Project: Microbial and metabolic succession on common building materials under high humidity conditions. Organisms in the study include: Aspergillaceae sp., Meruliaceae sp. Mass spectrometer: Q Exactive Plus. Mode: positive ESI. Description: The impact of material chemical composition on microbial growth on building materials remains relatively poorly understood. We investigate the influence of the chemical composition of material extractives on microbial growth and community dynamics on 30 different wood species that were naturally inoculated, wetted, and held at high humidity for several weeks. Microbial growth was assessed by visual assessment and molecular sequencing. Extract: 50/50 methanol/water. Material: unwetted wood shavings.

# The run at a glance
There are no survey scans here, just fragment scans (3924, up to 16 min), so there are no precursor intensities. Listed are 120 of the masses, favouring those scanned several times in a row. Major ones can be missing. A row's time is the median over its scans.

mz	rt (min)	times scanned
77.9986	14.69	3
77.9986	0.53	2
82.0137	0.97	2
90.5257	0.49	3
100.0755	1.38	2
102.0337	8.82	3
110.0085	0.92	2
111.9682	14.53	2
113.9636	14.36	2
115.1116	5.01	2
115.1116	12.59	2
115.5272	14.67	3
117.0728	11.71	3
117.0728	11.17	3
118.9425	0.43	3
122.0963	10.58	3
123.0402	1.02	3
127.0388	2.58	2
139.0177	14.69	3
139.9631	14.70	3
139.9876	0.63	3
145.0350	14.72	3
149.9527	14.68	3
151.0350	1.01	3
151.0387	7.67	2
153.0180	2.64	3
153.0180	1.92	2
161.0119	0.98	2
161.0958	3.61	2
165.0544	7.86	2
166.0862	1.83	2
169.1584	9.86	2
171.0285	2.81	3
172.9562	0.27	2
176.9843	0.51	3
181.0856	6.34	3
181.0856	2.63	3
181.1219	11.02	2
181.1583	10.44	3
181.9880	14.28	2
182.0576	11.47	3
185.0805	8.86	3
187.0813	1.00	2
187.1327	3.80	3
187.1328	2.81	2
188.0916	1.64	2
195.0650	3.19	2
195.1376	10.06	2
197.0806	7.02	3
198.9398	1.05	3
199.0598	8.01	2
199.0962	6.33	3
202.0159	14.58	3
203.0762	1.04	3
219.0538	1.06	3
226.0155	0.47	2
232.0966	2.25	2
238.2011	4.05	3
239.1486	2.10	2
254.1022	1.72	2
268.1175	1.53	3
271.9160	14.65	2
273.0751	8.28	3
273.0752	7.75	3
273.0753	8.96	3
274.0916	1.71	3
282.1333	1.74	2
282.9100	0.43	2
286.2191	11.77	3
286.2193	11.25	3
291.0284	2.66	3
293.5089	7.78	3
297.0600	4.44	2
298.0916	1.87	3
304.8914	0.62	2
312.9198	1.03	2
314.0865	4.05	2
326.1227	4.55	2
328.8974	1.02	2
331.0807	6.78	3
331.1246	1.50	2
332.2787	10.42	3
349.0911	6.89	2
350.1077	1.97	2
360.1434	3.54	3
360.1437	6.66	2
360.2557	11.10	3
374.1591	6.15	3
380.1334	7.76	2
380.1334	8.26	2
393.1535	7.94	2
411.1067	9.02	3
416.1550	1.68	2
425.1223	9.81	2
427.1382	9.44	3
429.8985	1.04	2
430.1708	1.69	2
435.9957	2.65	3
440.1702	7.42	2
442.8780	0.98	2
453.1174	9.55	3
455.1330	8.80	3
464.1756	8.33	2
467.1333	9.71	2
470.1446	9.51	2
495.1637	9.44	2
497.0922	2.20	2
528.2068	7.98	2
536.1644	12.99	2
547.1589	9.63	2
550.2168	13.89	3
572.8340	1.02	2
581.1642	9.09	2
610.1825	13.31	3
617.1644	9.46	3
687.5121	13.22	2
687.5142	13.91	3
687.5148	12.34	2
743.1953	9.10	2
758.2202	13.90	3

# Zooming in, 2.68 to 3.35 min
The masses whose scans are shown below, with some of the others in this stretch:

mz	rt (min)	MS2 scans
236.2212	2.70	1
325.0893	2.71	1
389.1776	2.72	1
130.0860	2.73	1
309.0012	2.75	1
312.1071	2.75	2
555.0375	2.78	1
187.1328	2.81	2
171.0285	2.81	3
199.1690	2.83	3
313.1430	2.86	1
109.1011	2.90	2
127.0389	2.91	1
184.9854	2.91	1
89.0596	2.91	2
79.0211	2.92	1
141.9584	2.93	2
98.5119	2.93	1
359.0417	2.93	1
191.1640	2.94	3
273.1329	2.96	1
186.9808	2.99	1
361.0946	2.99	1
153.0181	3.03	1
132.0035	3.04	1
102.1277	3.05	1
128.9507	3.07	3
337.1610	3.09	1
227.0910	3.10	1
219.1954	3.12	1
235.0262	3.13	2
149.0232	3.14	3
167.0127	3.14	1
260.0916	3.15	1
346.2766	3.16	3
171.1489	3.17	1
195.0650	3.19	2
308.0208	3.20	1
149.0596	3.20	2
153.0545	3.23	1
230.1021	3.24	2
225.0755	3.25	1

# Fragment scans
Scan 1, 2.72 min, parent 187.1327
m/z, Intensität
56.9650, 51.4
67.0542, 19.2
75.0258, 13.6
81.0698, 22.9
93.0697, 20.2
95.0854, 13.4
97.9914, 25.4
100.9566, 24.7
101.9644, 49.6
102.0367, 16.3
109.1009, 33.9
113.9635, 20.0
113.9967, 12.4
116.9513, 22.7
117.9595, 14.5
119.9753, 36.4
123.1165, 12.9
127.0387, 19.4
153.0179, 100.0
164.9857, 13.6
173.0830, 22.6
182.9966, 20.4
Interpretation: C10H19O3+; most likely C10H18O3 as [M+H]+. No structure assigned. Much of the strong signal is not assigned to this ion.

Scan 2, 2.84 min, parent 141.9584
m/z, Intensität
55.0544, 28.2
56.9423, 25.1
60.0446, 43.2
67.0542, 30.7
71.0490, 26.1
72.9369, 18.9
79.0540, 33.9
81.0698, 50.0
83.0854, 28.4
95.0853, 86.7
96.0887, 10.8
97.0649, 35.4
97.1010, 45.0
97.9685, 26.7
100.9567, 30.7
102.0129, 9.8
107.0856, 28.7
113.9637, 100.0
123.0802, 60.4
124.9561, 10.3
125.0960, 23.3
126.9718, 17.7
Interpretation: Reads as iron adduct ion (FeC3H4NO2+).

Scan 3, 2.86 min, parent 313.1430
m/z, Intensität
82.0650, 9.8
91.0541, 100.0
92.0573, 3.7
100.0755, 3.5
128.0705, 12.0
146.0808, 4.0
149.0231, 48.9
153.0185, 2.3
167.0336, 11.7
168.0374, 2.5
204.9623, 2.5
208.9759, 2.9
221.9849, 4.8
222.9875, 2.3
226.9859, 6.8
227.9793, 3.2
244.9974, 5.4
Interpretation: Tentatively Benzyl butyl phthalate, CCCCOC(=O)c1ccccc1C(=O)OCc1ccccc1 or a related isomer (C19H20O4, [M+H]+).
Candidates for C19H20O4 [M+H]+, with the chance of each: 43% Benzyl butyl phthalate, CCCCOC(=O)c1ccccc1C(=O)OCc1ccccc1; 57% other
Annotated peaks: 91.0541 C7H7+; 149.0231 C8H5O3+ (C11H16O lost); 167.0336 C8H7O4+ (C11H14 lost)

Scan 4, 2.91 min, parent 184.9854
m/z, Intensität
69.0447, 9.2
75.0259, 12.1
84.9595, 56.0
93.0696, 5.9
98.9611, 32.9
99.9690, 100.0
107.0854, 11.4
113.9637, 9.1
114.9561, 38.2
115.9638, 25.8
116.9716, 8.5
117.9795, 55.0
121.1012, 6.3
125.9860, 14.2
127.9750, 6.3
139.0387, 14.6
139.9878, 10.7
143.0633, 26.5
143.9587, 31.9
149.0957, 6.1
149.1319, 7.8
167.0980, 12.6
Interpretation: Reads as inorganic or metal-containing ion.

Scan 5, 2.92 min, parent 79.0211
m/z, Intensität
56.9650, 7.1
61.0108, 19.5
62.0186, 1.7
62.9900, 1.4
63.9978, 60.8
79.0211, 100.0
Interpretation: Likely Dimethyl sulfoxide, C[S+](C)[O-] or a close isomer (C2H6OS, [M+H]+).
Candidates for C2H6OS [M+H]+, with the chance of each: 39% Dimethyl sulfoxide, C[S+](C)[O-]; 61% other
Annotated peaks: 61.0108 C2H5S+ (H2O lost); 79.0211 C2H7OS+ precursor

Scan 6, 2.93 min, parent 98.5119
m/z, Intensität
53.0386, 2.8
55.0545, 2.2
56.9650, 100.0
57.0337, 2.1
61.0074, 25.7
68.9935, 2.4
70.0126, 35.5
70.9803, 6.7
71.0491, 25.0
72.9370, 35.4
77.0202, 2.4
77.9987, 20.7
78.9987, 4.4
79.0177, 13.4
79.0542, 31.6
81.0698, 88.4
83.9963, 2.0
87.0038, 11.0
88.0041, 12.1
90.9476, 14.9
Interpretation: Not annotated.

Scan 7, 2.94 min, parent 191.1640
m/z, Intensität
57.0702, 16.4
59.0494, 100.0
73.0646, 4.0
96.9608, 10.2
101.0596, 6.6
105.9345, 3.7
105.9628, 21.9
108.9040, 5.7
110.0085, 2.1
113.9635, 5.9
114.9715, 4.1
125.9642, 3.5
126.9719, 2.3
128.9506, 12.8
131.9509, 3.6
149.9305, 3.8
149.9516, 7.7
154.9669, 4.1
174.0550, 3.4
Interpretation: C10H23O3+; most likely C10H22O3 as [M+H]+. No structure assigned.
Candidates for C10H22O3 [M+H]+, with the chance of each: 18% 1-(1-butoxypropan-2-yloxy)propan-2-ol, CCCCOCC(C)OCC(C)O; 5% 2-(2-butoxypropoxy)propan-1-ol, CCCCOC(C)COC(C)CO; 77% other
Annotated peaks: 57.0702 C4H9+ (C6H14O3 lost); 59.0494 C3H7O+ (C7H16O2 lost); 73.0646 C4H9O+ (C6H14O2 lost); 101.0596 C5H9O2+

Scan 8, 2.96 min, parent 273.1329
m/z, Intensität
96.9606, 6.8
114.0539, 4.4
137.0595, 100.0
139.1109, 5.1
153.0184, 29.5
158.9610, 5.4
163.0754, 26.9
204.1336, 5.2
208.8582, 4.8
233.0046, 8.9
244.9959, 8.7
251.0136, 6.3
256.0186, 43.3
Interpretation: Best ion formula, uncertain: C13H21O6+.
Annotated peaks: 137.0595 C8H9O2+ (C5H12O4 lost); 139.1109 C9H15O+ (C4H6O5 lost); 163.0754 C10H11O2+

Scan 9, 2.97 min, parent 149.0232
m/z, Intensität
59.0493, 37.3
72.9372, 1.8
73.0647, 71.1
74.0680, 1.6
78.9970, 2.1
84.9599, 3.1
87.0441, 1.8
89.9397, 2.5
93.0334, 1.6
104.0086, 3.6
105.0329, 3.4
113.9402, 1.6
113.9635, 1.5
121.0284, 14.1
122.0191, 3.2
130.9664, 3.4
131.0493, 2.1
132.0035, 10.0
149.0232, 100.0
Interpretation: Best ion formula, uncertain: C8H5O3+. Possibly formed in the source.

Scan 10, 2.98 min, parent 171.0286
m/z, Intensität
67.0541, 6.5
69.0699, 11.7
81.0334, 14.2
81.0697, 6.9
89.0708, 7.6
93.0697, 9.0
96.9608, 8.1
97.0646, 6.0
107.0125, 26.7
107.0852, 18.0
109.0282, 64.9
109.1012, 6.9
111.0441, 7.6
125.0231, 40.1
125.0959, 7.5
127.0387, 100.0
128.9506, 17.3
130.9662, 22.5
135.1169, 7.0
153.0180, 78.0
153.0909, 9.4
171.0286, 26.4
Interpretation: Tentatively Gallic acid, O=C(O)c1cc(O)c(O)c(O)c1 or a related isomer (C7H6O5, [M+H]+).
Candidates for C7H6O5 [M+H]+, with the chance of each: 25% Gallic acid, O=C(O)c1cc(O)c(O)c(O)c1; 4% 7-oxabicyclo[4.2.0]octa-1(6),2,4-triene-4,5,8,8-tetrol, Oc1ccc2c(c1O)OC2(O)O; 71% other
Annotated peaks: 81.0334 C5H5O+ (C2H2O4 lost); 109.0282 C6H5O2+ (CH2O3 lost); 125.0231 C6H5O3+ (CH2O2 lost); 127.0387 C6H7O3+ (CO2 lost); 153.0180 C7H5O4+ (H2O lost); 171.0286 C7H7O5+ precursor

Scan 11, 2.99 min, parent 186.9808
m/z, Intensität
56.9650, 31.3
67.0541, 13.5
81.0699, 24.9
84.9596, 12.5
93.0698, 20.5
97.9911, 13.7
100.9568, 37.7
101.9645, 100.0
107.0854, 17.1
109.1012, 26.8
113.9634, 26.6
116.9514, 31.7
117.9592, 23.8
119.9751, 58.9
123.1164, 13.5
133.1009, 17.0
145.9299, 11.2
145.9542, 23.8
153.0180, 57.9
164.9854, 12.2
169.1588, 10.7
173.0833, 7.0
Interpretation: Reads as inorganic or metal-containing ion. This scan alone may not settle the call.

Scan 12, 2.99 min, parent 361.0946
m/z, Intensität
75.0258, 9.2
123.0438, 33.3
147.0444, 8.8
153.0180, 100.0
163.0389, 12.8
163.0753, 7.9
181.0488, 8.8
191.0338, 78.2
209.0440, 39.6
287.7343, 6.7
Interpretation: Ranked ion formulas (unconfirmed): C15H21O8S+, score 0.84; C18H18ClN2O4+, score 0.12. Top candidate: [M+H]+ of C15H20O8S. If C15H21O8S+: peaks explained: 209.0440 C10H9O5+, 191.0338 C10H7O4+, 181.0488 C9H9O4+, 163.0753 C10H11O2+, 163.0389 C9H7O3+, 153.0180 C7H5O4+, 147.0444 C9H7O2+, 123.0438 C7H7O2+, 75.0258 C3H7S+.

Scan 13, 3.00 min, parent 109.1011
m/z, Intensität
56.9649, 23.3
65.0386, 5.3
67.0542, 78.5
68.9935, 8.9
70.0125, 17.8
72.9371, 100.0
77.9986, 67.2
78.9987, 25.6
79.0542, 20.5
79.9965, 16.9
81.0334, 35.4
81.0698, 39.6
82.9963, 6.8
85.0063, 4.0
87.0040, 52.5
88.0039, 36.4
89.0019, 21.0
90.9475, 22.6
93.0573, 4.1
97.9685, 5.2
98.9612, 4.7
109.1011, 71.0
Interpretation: Best ion formula, uncertain: C8H13+. Possibly formed in the source. Much of the strong signal is not assigned to this ion.

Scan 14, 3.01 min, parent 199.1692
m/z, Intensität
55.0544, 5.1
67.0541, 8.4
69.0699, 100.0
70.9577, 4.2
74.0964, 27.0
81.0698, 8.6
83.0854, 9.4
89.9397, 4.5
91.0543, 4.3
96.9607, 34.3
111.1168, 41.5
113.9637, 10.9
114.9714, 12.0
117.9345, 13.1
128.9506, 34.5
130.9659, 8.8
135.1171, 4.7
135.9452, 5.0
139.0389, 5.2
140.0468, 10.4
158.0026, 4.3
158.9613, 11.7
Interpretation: C12H23O2+; most likely C12H22O2 as [M+H]+. No structure assigned. Much of the strong signal is not assigned to this ion.

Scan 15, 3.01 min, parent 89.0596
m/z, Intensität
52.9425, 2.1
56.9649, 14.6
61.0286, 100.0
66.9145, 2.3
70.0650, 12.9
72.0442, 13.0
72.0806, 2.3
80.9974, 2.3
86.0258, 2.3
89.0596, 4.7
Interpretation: Losses from the precursor: C2H4 to 61.0286. Low-mass fragments fit 61.0286 C2H5O2+.

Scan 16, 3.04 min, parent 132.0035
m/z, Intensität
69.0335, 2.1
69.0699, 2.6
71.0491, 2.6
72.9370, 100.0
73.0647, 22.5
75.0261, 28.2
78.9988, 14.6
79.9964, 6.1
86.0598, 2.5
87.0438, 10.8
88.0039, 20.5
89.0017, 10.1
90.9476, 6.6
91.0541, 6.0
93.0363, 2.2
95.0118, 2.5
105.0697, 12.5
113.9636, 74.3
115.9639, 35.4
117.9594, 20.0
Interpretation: Not annotated.

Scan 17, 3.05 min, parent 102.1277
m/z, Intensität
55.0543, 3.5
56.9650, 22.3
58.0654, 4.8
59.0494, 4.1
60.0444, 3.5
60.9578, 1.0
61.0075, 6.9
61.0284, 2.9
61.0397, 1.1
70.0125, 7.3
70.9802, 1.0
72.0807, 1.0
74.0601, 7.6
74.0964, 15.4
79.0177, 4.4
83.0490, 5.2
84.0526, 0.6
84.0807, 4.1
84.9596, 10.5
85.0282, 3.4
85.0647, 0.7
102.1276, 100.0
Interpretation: Composition C6H16N+; not identified further.

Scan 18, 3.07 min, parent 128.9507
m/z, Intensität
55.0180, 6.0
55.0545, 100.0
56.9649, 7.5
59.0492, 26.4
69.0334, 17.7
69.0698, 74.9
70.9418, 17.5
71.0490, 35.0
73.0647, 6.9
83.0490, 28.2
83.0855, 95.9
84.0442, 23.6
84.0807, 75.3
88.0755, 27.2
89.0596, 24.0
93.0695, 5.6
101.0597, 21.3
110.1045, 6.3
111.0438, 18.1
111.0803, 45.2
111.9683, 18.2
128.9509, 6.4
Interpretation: No annotation.

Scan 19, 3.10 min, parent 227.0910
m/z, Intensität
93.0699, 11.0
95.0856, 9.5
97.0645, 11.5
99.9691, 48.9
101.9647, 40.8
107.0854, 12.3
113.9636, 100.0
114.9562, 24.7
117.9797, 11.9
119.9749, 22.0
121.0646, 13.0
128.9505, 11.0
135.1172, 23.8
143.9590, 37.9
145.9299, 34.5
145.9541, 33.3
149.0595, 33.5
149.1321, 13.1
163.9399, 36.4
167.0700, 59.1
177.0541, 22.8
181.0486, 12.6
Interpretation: C11H15O5+; most likely C11H14O5 as [M+H]+. No structure assigned. Much of the strong signal is not assigned to this ion.

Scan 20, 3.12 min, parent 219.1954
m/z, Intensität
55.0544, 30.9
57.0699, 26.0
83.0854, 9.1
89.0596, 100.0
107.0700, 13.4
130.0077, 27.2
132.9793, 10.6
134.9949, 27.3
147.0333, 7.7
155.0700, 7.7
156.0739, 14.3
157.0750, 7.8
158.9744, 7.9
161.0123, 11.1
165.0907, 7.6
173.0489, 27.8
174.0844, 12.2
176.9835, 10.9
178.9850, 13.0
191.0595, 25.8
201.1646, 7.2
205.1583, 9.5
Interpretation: C12H27O3+; most likely C12H26O3 as [M+H]+. No structure assigned.

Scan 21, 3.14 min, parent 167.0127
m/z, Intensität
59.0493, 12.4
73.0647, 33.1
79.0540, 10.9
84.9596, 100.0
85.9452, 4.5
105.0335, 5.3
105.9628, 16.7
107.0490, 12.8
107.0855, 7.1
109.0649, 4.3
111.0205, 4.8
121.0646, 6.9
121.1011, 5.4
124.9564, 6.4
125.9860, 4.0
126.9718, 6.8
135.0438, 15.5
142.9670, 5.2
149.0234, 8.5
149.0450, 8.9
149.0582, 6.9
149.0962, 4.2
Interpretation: Low-mass fragments fit 59.0493 C3H7O+.

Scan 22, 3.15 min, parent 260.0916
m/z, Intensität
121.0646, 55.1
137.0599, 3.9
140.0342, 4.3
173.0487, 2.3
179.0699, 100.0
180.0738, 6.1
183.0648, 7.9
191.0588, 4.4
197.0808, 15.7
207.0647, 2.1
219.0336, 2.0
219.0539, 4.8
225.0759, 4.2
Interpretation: Ranked ion formulas (unconfirmed): C14H14NO4+, score 0.83. Top candidate: [M+H]+ of C14H13NO4. If C14H14NO4+: assigned ions: 183.0648 C9H11O4+, 179.0699 C10H11O3+, 140.0342 C6H6NO3+, 121.0646 C8H9O+.

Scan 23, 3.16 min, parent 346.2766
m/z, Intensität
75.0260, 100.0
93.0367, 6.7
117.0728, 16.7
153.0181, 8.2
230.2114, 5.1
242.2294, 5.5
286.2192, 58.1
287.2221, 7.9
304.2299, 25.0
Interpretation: Losses from the precursor: C3H6 to 304.2299. Ranked ion formulas (unconfirmed): C19H40NO2S+, score 0.34.

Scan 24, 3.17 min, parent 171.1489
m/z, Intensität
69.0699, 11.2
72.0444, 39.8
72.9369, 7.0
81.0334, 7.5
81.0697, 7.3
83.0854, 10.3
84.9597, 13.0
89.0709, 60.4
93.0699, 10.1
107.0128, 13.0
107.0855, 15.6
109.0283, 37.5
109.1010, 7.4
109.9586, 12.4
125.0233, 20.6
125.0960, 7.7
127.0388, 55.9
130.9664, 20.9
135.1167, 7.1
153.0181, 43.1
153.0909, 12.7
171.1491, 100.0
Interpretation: C9H19N2O+; most likely C9H18N2O as [M+H]+. No structure assigned.

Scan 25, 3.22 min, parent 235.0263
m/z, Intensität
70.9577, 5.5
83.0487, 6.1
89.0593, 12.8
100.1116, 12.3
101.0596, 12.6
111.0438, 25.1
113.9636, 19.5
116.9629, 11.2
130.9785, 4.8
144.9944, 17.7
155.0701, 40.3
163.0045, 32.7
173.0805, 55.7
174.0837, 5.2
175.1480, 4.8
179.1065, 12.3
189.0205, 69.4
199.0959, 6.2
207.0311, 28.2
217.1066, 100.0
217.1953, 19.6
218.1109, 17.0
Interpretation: Losses from the precursor: CO to 207.0311, CH2O2 to 189.0205, SO3 to 155.0701. Low-mass fragments fit 155.0701 C8H11O3+, 111.0438 C6H7O2+, 101.0596 C5H9O2+, 89.0593 C4H9O2+.

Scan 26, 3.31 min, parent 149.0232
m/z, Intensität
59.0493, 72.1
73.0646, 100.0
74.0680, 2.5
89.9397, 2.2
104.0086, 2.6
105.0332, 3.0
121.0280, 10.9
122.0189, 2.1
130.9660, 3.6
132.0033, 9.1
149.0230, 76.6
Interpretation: Composition C8H5O3+; not identified further. Possibly formed in the source. Much of the strong signal is not assigned to this ion.

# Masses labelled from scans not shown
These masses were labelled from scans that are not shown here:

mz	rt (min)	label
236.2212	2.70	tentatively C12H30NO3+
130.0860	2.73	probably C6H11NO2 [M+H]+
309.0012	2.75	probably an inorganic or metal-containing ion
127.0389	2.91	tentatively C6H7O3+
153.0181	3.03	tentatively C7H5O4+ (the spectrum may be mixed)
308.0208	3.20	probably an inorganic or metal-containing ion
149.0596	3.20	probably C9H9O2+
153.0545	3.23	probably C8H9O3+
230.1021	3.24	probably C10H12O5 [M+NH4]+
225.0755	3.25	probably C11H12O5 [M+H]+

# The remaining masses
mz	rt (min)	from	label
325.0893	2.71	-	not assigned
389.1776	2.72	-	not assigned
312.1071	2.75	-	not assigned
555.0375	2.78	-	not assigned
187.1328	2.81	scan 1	probably C10H18O3 [M+H]+ (the spectrum may be mixed)
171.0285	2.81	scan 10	tentatively Gallic acid or an isomer, C7H6O5 [M+H]+
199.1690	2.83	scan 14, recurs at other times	probably C12H22O2 [M+H]+ (the spectrum may be mixed) (perhaps background, or a peak's tail)
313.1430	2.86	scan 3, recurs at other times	tentatively Benzyl butyl phthalate or an isomer, C19H20O4 [M+H]+, usually a lab contaminant (perhaps background, or a peak's tail)
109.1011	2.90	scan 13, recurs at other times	tentatively C8H13+ (the spectrum may be mixed) (perhaps background, or a peak's tail)
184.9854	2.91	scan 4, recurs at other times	probably an inorganic or metal-containing ion (perhaps background, or a peak's tail)
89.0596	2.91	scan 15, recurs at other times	not assigned (perhaps background, or a peak's tail)
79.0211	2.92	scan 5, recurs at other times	likely Dimethyl sulfoxide or an isomer, C2H6OS [M+H]+, usually a lab contaminant (perhaps background, or a peak's tail)
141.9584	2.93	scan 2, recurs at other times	probably an iron adduct ion (perhaps background, or a peak's tail)
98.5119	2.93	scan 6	not assigned
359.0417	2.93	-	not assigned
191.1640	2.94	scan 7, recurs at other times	probably C10H22O3 [M+H]+ (perhaps background, or a peak's tail)
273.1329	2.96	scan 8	tentatively C13H21O6+
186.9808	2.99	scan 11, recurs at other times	probably an inorganic or metal-containing ion (perhaps background, or a peak's tail)
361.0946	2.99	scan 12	not assigned
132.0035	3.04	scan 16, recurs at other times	not assigned (perhaps background, or a peak's tail)
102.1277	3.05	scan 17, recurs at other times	probably C6H16N+ (perhaps background, or a peak's tail)
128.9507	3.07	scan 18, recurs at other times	not assigned (perhaps background, or a peak's tail)
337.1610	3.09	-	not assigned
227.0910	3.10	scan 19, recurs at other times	probably C11H14O5 [M+H]+ (the spectrum may be mixed) (perhaps background, or a peak's tail)
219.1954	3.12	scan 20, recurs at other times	probably C12H26O3 [M+H]+ (perhaps background, or a peak's tail)
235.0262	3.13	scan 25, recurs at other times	not assigned (perhaps background, or a peak's tail)
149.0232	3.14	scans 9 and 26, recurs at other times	tentatively C8H5O3+ (perhaps background, or a peak's tail)
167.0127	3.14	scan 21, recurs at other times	not assigned (perhaps background, or a peak's tail)
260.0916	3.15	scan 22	not assigned
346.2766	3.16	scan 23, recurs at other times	not assigned (perhaps background, or a peak's tail)
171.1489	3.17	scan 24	probably C9H18N2O [M+H]+
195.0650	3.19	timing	probably [M+H-H2O]+ of the molecule that gives 230.1021 (C10H12O5)

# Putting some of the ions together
- At 3.24 min, 2 masses probably come from one molecule, C10H12O5: 230.1021 [M+NH4]+ and 195.0650 [M+H-H2O]+.